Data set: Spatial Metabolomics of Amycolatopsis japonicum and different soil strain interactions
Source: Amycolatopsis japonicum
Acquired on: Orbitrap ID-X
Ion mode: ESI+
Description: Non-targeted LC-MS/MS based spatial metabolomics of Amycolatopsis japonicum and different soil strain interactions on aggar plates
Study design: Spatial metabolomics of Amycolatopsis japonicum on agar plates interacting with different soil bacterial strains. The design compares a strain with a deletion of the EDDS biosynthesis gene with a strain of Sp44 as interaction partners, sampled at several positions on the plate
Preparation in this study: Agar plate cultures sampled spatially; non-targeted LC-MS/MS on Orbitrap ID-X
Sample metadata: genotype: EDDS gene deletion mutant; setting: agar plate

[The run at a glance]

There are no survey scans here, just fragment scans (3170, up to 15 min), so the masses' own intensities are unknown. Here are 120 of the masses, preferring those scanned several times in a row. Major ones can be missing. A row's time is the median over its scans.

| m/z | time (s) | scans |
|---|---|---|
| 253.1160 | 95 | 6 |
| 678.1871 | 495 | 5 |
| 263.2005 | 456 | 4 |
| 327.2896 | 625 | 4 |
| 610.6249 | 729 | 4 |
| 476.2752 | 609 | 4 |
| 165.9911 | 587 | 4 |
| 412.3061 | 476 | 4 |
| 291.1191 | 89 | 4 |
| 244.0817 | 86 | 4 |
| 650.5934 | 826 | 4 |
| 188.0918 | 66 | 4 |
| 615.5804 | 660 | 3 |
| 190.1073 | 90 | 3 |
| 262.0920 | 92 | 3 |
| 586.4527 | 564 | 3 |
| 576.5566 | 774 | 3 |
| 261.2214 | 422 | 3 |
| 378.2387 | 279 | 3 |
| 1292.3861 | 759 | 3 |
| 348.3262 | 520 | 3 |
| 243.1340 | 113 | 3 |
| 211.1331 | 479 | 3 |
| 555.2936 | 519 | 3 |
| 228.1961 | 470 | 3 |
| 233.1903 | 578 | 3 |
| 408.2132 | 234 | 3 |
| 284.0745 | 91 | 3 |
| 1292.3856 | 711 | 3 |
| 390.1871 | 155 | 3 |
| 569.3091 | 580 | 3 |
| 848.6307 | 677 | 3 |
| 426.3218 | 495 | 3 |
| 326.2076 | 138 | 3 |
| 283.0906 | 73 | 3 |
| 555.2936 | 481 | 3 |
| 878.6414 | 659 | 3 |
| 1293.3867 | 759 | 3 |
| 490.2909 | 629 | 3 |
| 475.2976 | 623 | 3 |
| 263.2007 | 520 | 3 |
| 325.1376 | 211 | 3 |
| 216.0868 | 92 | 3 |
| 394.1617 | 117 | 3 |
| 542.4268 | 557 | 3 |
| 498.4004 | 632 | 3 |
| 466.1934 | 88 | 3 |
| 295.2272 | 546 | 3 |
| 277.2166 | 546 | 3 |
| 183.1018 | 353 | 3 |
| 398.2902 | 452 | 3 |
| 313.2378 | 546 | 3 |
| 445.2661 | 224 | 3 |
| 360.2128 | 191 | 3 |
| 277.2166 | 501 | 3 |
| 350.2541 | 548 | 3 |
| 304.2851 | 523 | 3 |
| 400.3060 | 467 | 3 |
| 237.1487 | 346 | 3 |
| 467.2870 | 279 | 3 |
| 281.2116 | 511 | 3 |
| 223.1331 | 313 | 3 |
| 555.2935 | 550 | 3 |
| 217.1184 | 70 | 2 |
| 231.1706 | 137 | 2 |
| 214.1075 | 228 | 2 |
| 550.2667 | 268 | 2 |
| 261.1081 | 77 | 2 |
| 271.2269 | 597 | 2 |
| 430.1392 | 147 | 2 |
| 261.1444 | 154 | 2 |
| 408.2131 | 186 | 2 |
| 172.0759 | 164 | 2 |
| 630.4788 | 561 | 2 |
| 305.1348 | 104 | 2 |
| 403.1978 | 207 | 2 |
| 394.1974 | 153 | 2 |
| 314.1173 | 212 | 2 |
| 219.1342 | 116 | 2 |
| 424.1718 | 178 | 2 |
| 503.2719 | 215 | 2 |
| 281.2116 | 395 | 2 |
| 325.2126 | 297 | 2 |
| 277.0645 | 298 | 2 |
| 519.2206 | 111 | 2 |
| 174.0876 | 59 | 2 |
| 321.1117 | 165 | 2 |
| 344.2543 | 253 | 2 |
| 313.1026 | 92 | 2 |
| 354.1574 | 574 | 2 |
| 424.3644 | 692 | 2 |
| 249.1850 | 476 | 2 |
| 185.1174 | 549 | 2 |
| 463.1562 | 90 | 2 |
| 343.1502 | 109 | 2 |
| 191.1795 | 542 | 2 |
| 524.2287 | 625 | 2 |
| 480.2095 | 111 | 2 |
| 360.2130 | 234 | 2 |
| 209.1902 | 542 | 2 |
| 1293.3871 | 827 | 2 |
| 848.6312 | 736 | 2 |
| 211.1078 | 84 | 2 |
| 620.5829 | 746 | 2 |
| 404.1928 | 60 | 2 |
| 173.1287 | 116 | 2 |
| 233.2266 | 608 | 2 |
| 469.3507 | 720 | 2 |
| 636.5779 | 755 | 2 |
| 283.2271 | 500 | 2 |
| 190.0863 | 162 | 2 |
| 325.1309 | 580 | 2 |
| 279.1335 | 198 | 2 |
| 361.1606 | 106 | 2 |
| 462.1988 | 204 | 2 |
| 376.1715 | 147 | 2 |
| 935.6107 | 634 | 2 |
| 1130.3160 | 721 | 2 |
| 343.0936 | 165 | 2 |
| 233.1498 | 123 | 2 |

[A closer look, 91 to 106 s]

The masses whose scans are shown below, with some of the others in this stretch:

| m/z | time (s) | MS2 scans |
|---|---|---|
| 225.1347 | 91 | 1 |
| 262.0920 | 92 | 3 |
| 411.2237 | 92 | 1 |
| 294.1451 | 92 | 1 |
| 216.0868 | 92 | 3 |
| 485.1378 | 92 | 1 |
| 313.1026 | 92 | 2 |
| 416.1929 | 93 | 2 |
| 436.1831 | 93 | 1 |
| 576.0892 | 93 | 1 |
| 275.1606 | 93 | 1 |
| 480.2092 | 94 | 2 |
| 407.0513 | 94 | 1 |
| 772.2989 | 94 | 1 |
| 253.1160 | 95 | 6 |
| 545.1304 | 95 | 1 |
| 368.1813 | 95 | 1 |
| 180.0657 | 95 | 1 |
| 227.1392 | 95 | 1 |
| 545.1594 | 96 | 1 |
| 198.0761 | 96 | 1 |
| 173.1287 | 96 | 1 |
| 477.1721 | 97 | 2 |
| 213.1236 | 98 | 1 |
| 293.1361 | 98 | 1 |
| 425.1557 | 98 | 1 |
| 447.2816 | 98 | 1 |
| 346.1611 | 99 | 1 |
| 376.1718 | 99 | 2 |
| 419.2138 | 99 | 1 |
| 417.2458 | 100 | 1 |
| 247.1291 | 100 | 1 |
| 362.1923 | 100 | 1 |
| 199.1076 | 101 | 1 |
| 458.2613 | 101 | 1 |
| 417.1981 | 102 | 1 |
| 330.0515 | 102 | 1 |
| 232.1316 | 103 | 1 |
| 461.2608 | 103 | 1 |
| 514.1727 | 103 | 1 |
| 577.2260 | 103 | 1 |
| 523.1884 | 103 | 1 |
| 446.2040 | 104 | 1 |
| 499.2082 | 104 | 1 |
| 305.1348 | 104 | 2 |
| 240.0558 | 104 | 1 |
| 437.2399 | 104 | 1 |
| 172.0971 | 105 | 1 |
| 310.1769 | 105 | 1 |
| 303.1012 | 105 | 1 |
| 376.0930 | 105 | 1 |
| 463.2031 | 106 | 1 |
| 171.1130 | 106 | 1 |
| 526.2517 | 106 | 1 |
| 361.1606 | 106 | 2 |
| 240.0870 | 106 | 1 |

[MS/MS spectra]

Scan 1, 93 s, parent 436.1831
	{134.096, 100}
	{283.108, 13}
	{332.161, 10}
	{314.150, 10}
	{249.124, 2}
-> Fragments with one fitting formula: 134.096 C9H12N+. No confident formula. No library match.

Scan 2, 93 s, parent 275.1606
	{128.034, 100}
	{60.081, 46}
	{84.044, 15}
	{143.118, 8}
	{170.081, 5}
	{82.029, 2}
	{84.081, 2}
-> Tentative composition C12H23N2O5+. (p = 0.81).
Assigned peaks: 170.081 C8H12NO3+; 143.118 C7H15N2O+; 128.034 C5H6NO3+; 84.044 C4H6NO+; 60.081 C3H10N+

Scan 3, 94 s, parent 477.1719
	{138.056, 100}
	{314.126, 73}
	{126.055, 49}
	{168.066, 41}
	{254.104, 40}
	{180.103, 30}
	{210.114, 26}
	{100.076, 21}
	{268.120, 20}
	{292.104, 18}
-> [M+H-2H2O]+ of C19H32N2O14; a weak lead is alpha-Neup5Ac-(2->6)-Glcp, CC(=O)NC1C(O)OC(COC2(C(=O)O)CC(O)C(NC(C)=O)C(C(O)C(O)CO)O2)C(O)C1O or something close to it. (p = 0.50). Class: Organooxygen compounds.
Assigned peaks: 314.126 C17H18N2O4+•; 292.104 C14H16N2O5+•; 268.120 C16H16N2O2+•; 254.104 C15H14N2O2+•; 210.114 C14H14N2+•; 138.056 C7H8NO2+; 126.055 C6H8NO2+; 100.076 C5H10NO+
Candidates for C19H32N2O14 [M+H-2H2O]+, with the chance of each: 0.40 alpha-Neup5Ac-(2->6)-Glcp, CC(=O)NC1C(O)OC(COC2(C(=O)O)CC(O)C(NC(C)=O)C(C(O)C(O)CO)O2)C(O)C1O; 0.07 CC(=O)NC1C(OC2CC(O)(C(=O)O)OC(C(O)C(O)CO)C2NC(C)=O)OC(CO)C(O)C1O; 0.04 CC(=O)NC(C=O)C(OC(=O)C1(O)CC(O)C(NC(C)=O)C(C(O)C(O)CO)O1)C(O)C(O)CO; 0.04 CC(=O)NC1C(OC2(C(=O)O)CC(O)C(NC(C)=O)C(C(O)C(O)CO)O2)OC(CO)C(O)C1O; 0.04 Neu5Ac-(alpha-2->3)-GalpNAc, CC(=O)NC1C(O)CC(OC2C(O)C(CO)OC(O)C2NC(C)=O)(C(=O)O)OC1C(O)C(O)CO; 0.41 other

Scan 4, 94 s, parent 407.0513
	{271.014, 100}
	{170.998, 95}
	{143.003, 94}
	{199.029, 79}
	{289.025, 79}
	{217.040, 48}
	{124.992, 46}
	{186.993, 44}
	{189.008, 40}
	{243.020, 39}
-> No confident formula. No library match.

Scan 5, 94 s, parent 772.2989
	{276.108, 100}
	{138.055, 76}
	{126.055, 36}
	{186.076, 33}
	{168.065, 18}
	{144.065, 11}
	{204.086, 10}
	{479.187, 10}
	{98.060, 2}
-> Likely formula C30H49N3O20 ([M+H]+, ion C30H50N3O20+). (p = 0.85). Class: Organooxygen compounds.
Assigned peaks: 479.187 C19H31N2O12+; 276.108 C11H18NO7+; 204.086 C8H14NO5+; 186.076 C8H12NO4+; 168.065 C8H10NO3+; 144.065 C6H10NO3+; 138.055 C7H8NO2+; 126.055 C6H8NO2+
Candidates for C30H49N3O20 [M+H]+, with the chance of each: 0.47 CC(=O)NC1C(OC2C(CO)OC(O)C(NC(C)=O)C2OC(C)C(=O)O)OC(CO)C(OC2OC(CO)C(O)C(OC(C)C(=O)O)C2NC(C)=O)C1O; 0.04 CC(=O)NC1C(OC2C(CO)OC(OC3C(CO)OC(O)C(NC(C)=O)C3OC(C)C(=O)O)C(NC(C)=O)C2OC(C)C(=O)O)OC(CO)C(O)C1O (in silico); 0.49 other

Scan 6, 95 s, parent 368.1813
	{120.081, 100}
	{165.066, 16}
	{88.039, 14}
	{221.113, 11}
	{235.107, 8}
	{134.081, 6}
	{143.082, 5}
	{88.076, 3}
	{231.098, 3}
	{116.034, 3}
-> Likely formula C17H25N3O6 ([M+H]+, ion C17H26N3O6+). (p = 0.98). Class: Carboxylic acids and derivatives.
Assigned peaks: 235.107 C12H15N2O3+; 221.113 C8H17N2O5+; 165.066 C8H9N2O2+; 143.082 C6H11N2O2+; 134.081 C5H12NO3+; 120.081 C8H10N+; 88.039 C3H6NO2+

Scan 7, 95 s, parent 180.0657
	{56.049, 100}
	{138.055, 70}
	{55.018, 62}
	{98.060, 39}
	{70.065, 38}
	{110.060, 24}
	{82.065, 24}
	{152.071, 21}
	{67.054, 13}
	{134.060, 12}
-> Composition C9H10NO3+; not identified further. Possibly formed in the source. (p = 0.99).
Assigned peaks: 152.071 C8H10NO2+ loss of CO; 138.055 C7H8NO2+ loss of C2H2O; 134.060 C8H8NO+ loss of CH2O2; 110.060 C6H8NO+ loss of C3H2O2; 98.060 C5H8NO+ loss of C4H2O2; 82.065 C5H8N+ loss of C4H2O3; 67.054 C5H7+; 56.049 C3H6N+; 55.018 C3H3O+

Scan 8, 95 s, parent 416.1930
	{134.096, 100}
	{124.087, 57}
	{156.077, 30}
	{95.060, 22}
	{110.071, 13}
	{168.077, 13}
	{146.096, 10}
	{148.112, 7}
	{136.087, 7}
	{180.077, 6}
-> Likely formula C20H25N5O5 ([M+H]+, ion C20H26N5O5+). (p = 0.73). Class: Carboxylic acids and derivatives.
Assigned peaks: 180.077 C8H10N3O2+; 168.077 C7H10N3O2+; 156.077 C6H10N3O2+; 148.112 C10H14N+; 146.096 C10H12N+; 136.087 C7H10N3+; 134.096 C9H12N+; 124.087 C6H10N3+; 110.071 C5H8N3+; 95.060 C5H7N2+

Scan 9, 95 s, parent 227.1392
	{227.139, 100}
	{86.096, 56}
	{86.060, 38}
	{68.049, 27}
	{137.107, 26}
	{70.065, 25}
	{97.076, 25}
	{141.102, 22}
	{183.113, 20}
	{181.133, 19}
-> Likely formula C11H18N2O3 ([M+H]+, ion C11H19N2O3+). (p = 0.84). Class: Carboxylic acids and derivatives.
Assigned peaks: 227.139 C11H19N2O3+ (precursor); 183.113 C9H15N2O2+ loss of C2H4O; 181.133 C10H17N2O+ loss of CH2O2; 141.102 C7H13N2O+ loss of C4H6O2; 137.107 C8H13N2+ loss of C3H6O3; 97.076 C5H9N2+; 86.096 C5H12N+; 86.060 C4H8NO+; 70.065 C4H8N+; 68.049 C4H6N+
Candidates for C11H18N2O3 [M+H]+, with the chance of each: 0.22 CC(C)CC1NC(=O)C2C(O)CCN2C1=O; 0.07 cyclo(L-Leu-L-4-Hyp), CC(C)CC1NC(=O)C2CC(O)CN2C1=O; 0.07 CC(C)CC1N=C(O)C2CCC(O)N2C1=O; 0.64 other

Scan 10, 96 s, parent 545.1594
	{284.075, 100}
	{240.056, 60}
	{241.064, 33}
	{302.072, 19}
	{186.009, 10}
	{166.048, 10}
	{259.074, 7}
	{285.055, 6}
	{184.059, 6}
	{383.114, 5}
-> [2M+Na]+ of C10H15NO7; best candidate, uncertain: 2-(3-carboxypropanoylamino)hexanedioic acid, O=C(O)CCCC(NC(=O)CCC(=O)O)C(=O)O. (p = 0.70). Class: Carboxylic acids and derivatives. Another ion of the same compound would help confirm this.
Assigned peaks: 383.114 C9H23N2O14+; 302.072 C8H16NO11+; 284.075 C10H15NNaO7+; 184.059 C6H11NNaO4+; 166.048 C6H9NNaO3+

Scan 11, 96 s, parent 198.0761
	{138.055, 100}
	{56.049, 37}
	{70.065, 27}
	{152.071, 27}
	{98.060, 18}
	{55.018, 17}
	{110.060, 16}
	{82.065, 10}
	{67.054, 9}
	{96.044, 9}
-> Composition C9H12NO4+; not identified further. (p = 0.99).
Assigned peaks: 152.071 C8H10NO2+ loss of CH2O2; 138.055 C7H8NO2+ loss of C2H4O2; 110.060 C6H8NO+ loss of C3H4O3; 98.060 C5H8NO+; 96.044 C5H6NO+; 82.065 C5H8N+; 70.065 C4H8N+; 67.054 C5H7+; 56.049 C3H6N+; 55.018 C3H3O+

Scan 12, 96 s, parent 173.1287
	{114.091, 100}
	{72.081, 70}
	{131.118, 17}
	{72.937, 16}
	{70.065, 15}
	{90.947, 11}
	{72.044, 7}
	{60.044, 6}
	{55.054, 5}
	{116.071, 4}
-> C8H16N2O2, [M+H]+: N-(4-acetamidobutyl)acetamide or an isomer (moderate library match). CC(=O)NCCCCNC(C)=O. Class: Organic acids and derivatives > Carboxylic acids and derivatives.
Assigned peaks: 131.118 C6H15N2O+ loss of C2H2O; 116.071 C5H10NO2+ loss of C3H7N; 114.091 C6H12NO+ loss of C2H5NO; 72.081 C4H10N+; 72.044 C3H6NO+; 70.065 C4H8N+; 60.044 C2H6NO+; 55.054 C4H7+

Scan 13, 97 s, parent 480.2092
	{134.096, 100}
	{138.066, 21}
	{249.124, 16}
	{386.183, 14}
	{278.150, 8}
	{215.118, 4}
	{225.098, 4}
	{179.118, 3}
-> Tentative composition C21H30N5O8+. Another ion of the same compound would help confirm this. (p = 0.72).
Assigned peaks: 386.183 C19H24N5O4+ loss of C2H6O4; 278.150 C14H20N3O3+; 249.124 C13H17N2O3+; 138.066 C6H8N3O+; 134.096 C9H12N+

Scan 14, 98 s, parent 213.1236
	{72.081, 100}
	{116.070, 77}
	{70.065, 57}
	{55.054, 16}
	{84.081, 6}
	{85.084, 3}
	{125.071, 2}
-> Composition C10H17N2O3+; not identified further. (p = 1.00). Class: Carboxylic acids and derivatives.
Assigned peaks: 116.070 C5H10NO2+ loss of C5H7NO; 84.081 C5H10N+; 72.081 C4H10N+; 70.065 C4H8N+; 55.054 C4H7+

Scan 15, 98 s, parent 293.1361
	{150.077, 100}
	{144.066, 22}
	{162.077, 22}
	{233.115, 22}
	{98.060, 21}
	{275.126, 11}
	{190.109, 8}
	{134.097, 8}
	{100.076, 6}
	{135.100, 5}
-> Level 4: C12H16N6O3 | [M+H]+.
Assigned peaks: 275.126 C12H15N6O2+ loss of H2O; 233.115 C10H13N6O+ loss of C2H4O2; 190.109 C9H12N5+; 162.077 C7H8N5+; 150.077 C6H8N5+; 144.066 C6H10NO3+; 134.097 C9H12N+; 100.076 C5H10NO+; 98.060 C5H8NO+

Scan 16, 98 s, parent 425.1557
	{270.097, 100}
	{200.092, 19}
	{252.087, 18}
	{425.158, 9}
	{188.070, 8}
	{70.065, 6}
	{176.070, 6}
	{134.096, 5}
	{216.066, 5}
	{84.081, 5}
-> Tentative formulas, best first: C19H25N2O9+ 0.82. If right, neutral C19H24N2O9, [M+H]+. If C19H25N2O9+: assigned ions: 270.097 C12H16NO6+, 252.087 C12H14NO5+, 216.066 C12H10NO3+, 200.092 C9H14NO4+, 188.070 C11H10NO2+, 176.070 C10H10NO2+, 134.096 C9H12N+, 84.081 C5H10N+, 70.065 C4H8N+. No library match.

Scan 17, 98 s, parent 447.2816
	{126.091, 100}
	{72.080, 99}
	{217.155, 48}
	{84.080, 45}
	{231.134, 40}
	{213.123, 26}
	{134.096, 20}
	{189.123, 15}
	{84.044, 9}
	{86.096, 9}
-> Fragments with one fitting formula: 134.096 C9H12N+, 126.091 C7H12NO+, 86.096 C5H12N+, 84.080 C5H10N+, 84.044 C4H6NO+, 72.080 C4H10N+. Tentative formulas, best first: C20H39N4O7+ 0.34. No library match.

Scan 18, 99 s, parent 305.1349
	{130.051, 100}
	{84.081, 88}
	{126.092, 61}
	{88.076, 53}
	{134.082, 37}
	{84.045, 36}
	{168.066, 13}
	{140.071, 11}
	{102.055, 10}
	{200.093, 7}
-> Likely formula C12H20N2O7 ([M+H]+, ion C12H21N2O7+). (p = 0.95). Class: Carboxylic acids and derivatives.
Assigned peaks: 140.071 C7H10NO2+; 134.082 C5H12NO3+; 130.051 C5H8NO3+; 126.092 C7H12NO+; 102.055 C4H8NO2+; 88.076 C4H10NO+; 84.081 C5H10N+; 84.045 C4H6NO+

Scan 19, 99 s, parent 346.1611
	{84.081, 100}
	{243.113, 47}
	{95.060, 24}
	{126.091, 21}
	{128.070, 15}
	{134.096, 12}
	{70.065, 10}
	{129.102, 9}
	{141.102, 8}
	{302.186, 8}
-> Likely formula C14H23N3O7 ([M+H]+, ion C14H24N3O7+). (p = 0.95).
Assigned peaks: 141.102 C7H13N2O+; 134.096 C9H12N+; 129.102 C6H13N2O+; 128.070 C6H10NO2+; 126.091 C7H12NO+; 95.060 C5H7N2+; 84.081 C5H10N+; 70.065 C4H8N+

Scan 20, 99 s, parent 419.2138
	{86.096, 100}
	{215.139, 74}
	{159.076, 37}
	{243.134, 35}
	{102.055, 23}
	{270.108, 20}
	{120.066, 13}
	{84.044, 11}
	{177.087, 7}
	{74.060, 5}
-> Likely formula C17H30N4O8 ([M+H]+, ion C17H31N4O8+). (p = 0.99). Class: Polypeptides.
Assigned peaks: 270.108 C11H16N3O5+; 243.134 C11H19N2O4+; 215.139 C10H19N2O3+; 177.087 C6H13N2O4+; 159.076 C6H11N2O3+; 120.066 C4H10NO3+; 102.055 C4H8NO2+; 86.096 C5H12N+; 84.044 C4H6NO+; 74.060 C3H8NO+

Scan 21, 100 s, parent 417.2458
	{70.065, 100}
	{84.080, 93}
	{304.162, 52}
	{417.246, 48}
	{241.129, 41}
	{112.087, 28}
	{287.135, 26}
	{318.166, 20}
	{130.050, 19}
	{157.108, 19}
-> Likely formula C17H32N6O6 ([M+H]+, ion C17H33N6O6+). (p = 0.94).
Assigned peaks: 417.246 C17H33N6O6+ (precursor); 318.166 C13H24N3O6+ loss of C4H9N3; 304.162 C11H22N5O5+; 287.135 C11H19N4O5+; 241.129 C10H17N4O3+; 157.108 C6H13N4O+; 130.050 C5H8NO3+; 112.087 C5H10N3+; 84.080 C5H10N+; 70.065 C4H8N+

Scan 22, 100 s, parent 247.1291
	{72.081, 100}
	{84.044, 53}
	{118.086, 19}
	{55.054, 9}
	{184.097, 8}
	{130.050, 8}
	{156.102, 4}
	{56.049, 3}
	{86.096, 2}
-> [M+H]+ of C10H18N2O5, probably gamma-glutamylvaline, CC(C)C(NC(=O)CCC(N)C(=O)O)C(=O)O. (p = 0.71). Class: Carboxylic acids and derivatives.
Assigned peaks: 184.097 C9H14NO3+ loss of CH5NO2; 130.050 C5H8NO3+ (*C(=O)CCC(N)C(=O)O); 118.086 C5H12NO2+ (*NC(C(=O)O)C(C)C); 84.044 C4H6NO+; 72.081 C4H10N+ valine immonium; 55.054 C4H7+
Candidates for C10H18N2O5 [M+H]+, with the chance of each: 0.71 gamma-glutamylvaline, CC(C)C(NC(=O)CCC(N)C(=O)O)C(=O)O; 0.04 2-amino-5-[[(1S)-1-carboxybutyl]amino]-5-oxopentanoic acid, CCCC(NC(=O)CCC(N)C(=O)O)C(=O)O; 0.25 other

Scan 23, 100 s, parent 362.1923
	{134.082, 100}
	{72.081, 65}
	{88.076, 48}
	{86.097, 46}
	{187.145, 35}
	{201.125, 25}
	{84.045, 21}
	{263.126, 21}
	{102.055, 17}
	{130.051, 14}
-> Likely formula C15H27N3O7 ([M+H]+, ion C15H28N3O7+). A better scan would help confirm this. (p = 0.74).
Assigned peaks: 263.126 C13H17N3O3+•; 201.125 C12H15N3+•; 134.082 C5H12NO3+; 130.051 C5H8NO3+; 102.055 C4H8NO2+; 88.076 C4H10NO+; 86.097 C5H12N+; 84.045 C4H6NO+; 72.081 C4H10N+
Candidates for C15H27N3O7 [M+H]+, with the chance of each: 0.30 Thr-Ile-Glu, CCC(C)C(NC(=O)C(N)C(C)O)C(=O)NC(CCC(=O)O)C(=O)O; 0.70 other

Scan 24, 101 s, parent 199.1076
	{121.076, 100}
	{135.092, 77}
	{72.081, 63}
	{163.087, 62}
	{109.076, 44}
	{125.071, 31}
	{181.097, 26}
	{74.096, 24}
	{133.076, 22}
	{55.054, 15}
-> Likely formula C9H14N2O3 ([M+H]+, ion C9H15N2O3+). (p = 0.96).
Assigned peaks: 181.097 C9H13N2O2+ loss of H2O; 163.087 C9H11N2O+ loss of 2 H2O; 135.092 C8H11N2+ loss of CH2O2 + H2O; 133.076 C8H9N2+; 125.071 C6H9N2O+ loss of C3H6O2; 121.076 C7H9N2+ loss of C2H6O3; 109.076 C6H9N2+ loss of C3H6O3; 74.096 C4H12N+; 72.081 C4H10N+; 55.054 C4H7+
Candidates for C9H14N2O3 [M+H]+, with the chance of each: 0.16 4-(6-methylpyrazin-2-yl)butane-1,2,3-triol, Cc1cncc(CC(O)C(O)CO)n1; 0.13 2-Methyl-3-(2',3',4'-trihydroxybutyl)pyrazine, Cc1nccnc1CC(O)C(O)CO; 0.71 other

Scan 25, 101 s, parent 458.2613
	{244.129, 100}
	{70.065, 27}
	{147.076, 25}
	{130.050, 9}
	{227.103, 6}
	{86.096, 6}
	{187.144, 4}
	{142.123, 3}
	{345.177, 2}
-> Composition C20H36N5O7+; not identified further. (p = 1.00). Class: Polypeptides.
Assigned peaks: 244.129 C10H18N3O4+; 227.103 C10H15N2O4+; 187.144 C9H19N2O2+; 147.076 C5H11N2O3+; 130.050 C5H8NO3+; 86.096 C5H12N+; 70.065 C4H8N+

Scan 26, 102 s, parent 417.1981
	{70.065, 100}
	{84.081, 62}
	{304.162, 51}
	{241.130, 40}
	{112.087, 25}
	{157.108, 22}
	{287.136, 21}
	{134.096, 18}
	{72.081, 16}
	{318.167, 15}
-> Likely formula C17H28N4O8 ([M+H]+, ion C17H29N4O8+). A better scan would help confirm this. (p = 0.87).
Assigned peaks: 287.136 C13H21NO6+•; 241.130 C10H17N4O3+; 157.108 C6H13N4O+; 134.096 C9H12N+; 112.087 C5H10N3+; 84.081 C5H10N+; 72.081 C4H10N+; 70.065 C4H8N+

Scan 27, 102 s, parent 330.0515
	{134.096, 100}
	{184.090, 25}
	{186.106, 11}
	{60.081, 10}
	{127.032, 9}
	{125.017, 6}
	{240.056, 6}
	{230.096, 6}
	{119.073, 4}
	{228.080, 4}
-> Fragments with one fitting formula: 60.081 C3H10N+. No confident formula. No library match.

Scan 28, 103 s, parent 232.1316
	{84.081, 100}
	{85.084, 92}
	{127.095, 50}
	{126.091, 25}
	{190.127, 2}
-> Fragments with one fitting formula: 126.091 C7H12NO+, 84.081 C5H10N+. No confident formula. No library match.

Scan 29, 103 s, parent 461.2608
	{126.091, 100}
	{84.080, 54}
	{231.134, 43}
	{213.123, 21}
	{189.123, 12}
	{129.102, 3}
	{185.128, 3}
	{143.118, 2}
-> Composition C20H37N4O8+; not identified further. (p = 1.00). Class: Carboxylic acids and derivatives.
Assigned peaks: 231.134 C10H19N2O4+; 213.123 C10H17N2O3+; 189.123 C8H17N2O3+; 126.091 C7H12NO+; 84.080 C5H10N+

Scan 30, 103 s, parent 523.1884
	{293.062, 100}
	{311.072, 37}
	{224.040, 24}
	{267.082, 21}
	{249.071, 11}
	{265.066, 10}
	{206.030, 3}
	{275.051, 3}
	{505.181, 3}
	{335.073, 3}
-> Tentative formulas, best first: C19H31N4O13+ 0.63. If right, neutral C19H30N4O13, [M+H]+. If C19H31N4O13+: peaks explained: 311.072 C9H15N2O10+, 293.062 C9H13N2O9+, 267.082 C8H15N2O8+, 265.066 C8H13N2O8+, 249.071 C8H13N2O7+, 224.040 C6H10NO8+. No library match.

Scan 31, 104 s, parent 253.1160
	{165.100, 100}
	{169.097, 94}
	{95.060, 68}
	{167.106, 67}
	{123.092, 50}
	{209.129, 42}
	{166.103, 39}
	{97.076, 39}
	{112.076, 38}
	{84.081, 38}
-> [M+Na]+ of C10H18N2O4; best candidate, uncertain: N,N'-Diacetyl-lysine, CC(=O)NCCCCC(NC(C)=O)C(=O)O. (p = 0.59). Class: Carboxylic acids and derivatives. A better scan would help confirm this.
Assigned peaks: 169.097 C8H13N2O2+ loss of C2H5NaO2; 167.106 C10H15O2+ loss of H3N2NaO2; 165.100 C7H14N2NaO+ loss of C3H4O3; 123.092 C7H11N2+; 112.076 C6H10NO+; 97.076 C5H9N2+; 95.060 C5H7N2+; 84.081 C5H10N+
Candidates for C10H18N2O4 [M+Na]+, with the chance of each: 0.59 N,N'-Diacetyl-lysine, CC(=O)NCCCCC(NC(C)=O)C(=O)O; 0.41 other

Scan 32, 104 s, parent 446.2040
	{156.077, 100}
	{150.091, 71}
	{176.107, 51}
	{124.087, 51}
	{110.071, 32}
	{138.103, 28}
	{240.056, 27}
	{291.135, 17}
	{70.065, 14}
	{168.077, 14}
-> Tentative formulas, best first: C21H28N5O6+ 0.72. If right, neutral C21H27N5O6, [M+H]+. If C21H28N5O6+: assigned product ions: 176.107 C11H14NO+, 168.077 C7H10N3O2+, 156.077 C6H10N3O2+, 150.091 C9H12NO+, 138.103 C7H12N3+, 124.087 C6H10N3+, 110.071 C5H8N3+, 70.065 C4H8N+. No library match.

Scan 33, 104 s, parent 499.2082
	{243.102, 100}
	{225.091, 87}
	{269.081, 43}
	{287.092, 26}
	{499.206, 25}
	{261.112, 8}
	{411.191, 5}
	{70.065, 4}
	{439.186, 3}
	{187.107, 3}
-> Tentative formulas, best first: C26H31N2O8+ 0.77. If C26H31N2O8+: assigned ions: 411.191 C23H27N2O5+, 287.092 C16H15O5+, 269.081 C16H13O4+, 261.112 C15H17O4+, 243.102 C15H15O3+, 225.091 C15H13O2+. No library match.

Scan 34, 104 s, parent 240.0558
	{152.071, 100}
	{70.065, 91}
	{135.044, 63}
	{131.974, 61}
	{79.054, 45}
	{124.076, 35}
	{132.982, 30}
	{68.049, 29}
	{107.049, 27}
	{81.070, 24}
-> Likely iron adduct ion: FeC9H16N2O2+. (p = 0.89)

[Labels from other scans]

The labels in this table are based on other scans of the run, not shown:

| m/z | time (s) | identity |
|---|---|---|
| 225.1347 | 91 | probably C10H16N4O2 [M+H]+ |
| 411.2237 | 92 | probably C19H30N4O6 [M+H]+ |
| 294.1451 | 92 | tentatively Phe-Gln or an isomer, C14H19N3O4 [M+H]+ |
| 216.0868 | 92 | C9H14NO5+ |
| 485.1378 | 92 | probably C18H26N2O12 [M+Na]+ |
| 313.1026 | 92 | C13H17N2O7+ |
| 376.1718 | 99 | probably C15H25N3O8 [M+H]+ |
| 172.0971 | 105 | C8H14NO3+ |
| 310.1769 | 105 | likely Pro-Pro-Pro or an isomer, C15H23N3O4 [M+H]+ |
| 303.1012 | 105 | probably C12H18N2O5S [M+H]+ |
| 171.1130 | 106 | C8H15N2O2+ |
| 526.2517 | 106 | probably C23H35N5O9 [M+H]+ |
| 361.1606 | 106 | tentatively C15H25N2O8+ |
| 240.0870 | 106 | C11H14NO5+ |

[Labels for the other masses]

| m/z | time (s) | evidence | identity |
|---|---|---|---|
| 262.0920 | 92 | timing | probably [M+H]+ of the molecule that gives 545.1594 (tentatively 2-(3-carboxypropanoylamino)hexanedioic acid) |
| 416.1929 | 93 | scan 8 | probably C20H25N5O5 [M+H]+ |
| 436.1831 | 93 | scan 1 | unassigned |
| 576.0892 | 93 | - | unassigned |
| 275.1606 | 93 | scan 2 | tentatively C12H23N2O5+ |
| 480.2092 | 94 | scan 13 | tentatively C21H30N5O8+ |
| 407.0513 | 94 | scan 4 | unassigned |
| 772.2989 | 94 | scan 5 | probably C30H49N3O20 [M+H]+ |
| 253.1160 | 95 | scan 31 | tentatively N,N'-Diacetyl-lysine, C10H18N2O4 [M+Na]+ |
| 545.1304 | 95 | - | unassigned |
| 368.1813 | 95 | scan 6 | probably C17H25N3O6 [M+H]+ |
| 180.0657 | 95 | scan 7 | C9H10NO3+ |
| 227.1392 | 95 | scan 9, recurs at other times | probably C11H18N2O3 [M+H]+ (perhaps background, or a peak's tail) |
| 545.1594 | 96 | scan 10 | tentatively 2-(3-carboxypropanoylamino)hexanedioic acid, C10H15NO7 [2M+Na]+ |
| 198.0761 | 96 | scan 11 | C9H12NO4+ |
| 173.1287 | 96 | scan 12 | tentatively N-(4-acetamidobutyl)acetamide or an isomer, C8H16N2O2 [M+H]+ |
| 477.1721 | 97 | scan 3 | tentatively alpha-Neup5Ac-(2->6)-Glcp or an isomer, C19H32N2O14 [M+H-2H2O]+ |
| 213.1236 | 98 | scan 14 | C10H17N2O3+ |
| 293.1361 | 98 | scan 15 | probably C12H16N6O3 [M+H]+ |
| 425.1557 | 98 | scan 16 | unassigned |
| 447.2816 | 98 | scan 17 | unassigned |
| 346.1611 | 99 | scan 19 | probably C14H23N3O7 [M+H]+ |
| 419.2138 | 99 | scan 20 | probably C17H30N4O8 [M+H]+ |
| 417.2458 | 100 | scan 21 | probably C17H32N6O6 [M+H]+ |
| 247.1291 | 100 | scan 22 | likely gamma-glutamylvaline, C10H18N2O5 [M+H]+ |
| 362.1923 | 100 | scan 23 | probably C15H27N3O7 [M+H]+ |
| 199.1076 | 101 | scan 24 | probably C9H14N2O3 [M+H]+ |
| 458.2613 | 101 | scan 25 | C20H36N5O7+ |
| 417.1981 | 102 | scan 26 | probably C17H28N4O8 [M+H]+ |
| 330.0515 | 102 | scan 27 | unassigned |
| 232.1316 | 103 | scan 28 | unassigned |
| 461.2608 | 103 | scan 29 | C20H37N4O8+ |
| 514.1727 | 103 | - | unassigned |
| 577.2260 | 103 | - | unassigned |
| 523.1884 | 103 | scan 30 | unassigned |
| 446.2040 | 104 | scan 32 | unassigned |
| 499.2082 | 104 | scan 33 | unassigned |
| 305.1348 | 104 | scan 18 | probably C12H20N2O7 [M+H]+ |
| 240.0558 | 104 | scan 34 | probably an iron adduct ion |
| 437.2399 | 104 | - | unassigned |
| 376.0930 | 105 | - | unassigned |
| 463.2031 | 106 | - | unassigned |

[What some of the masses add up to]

- At 96 s, 2 masses probably come from one molecule, tentatively 2-(3-carboxypropanoylamino)hexanedioic acid (C10H15NO7): 545.1594 [2M+Na]+ and 262.0920 [M+H]+.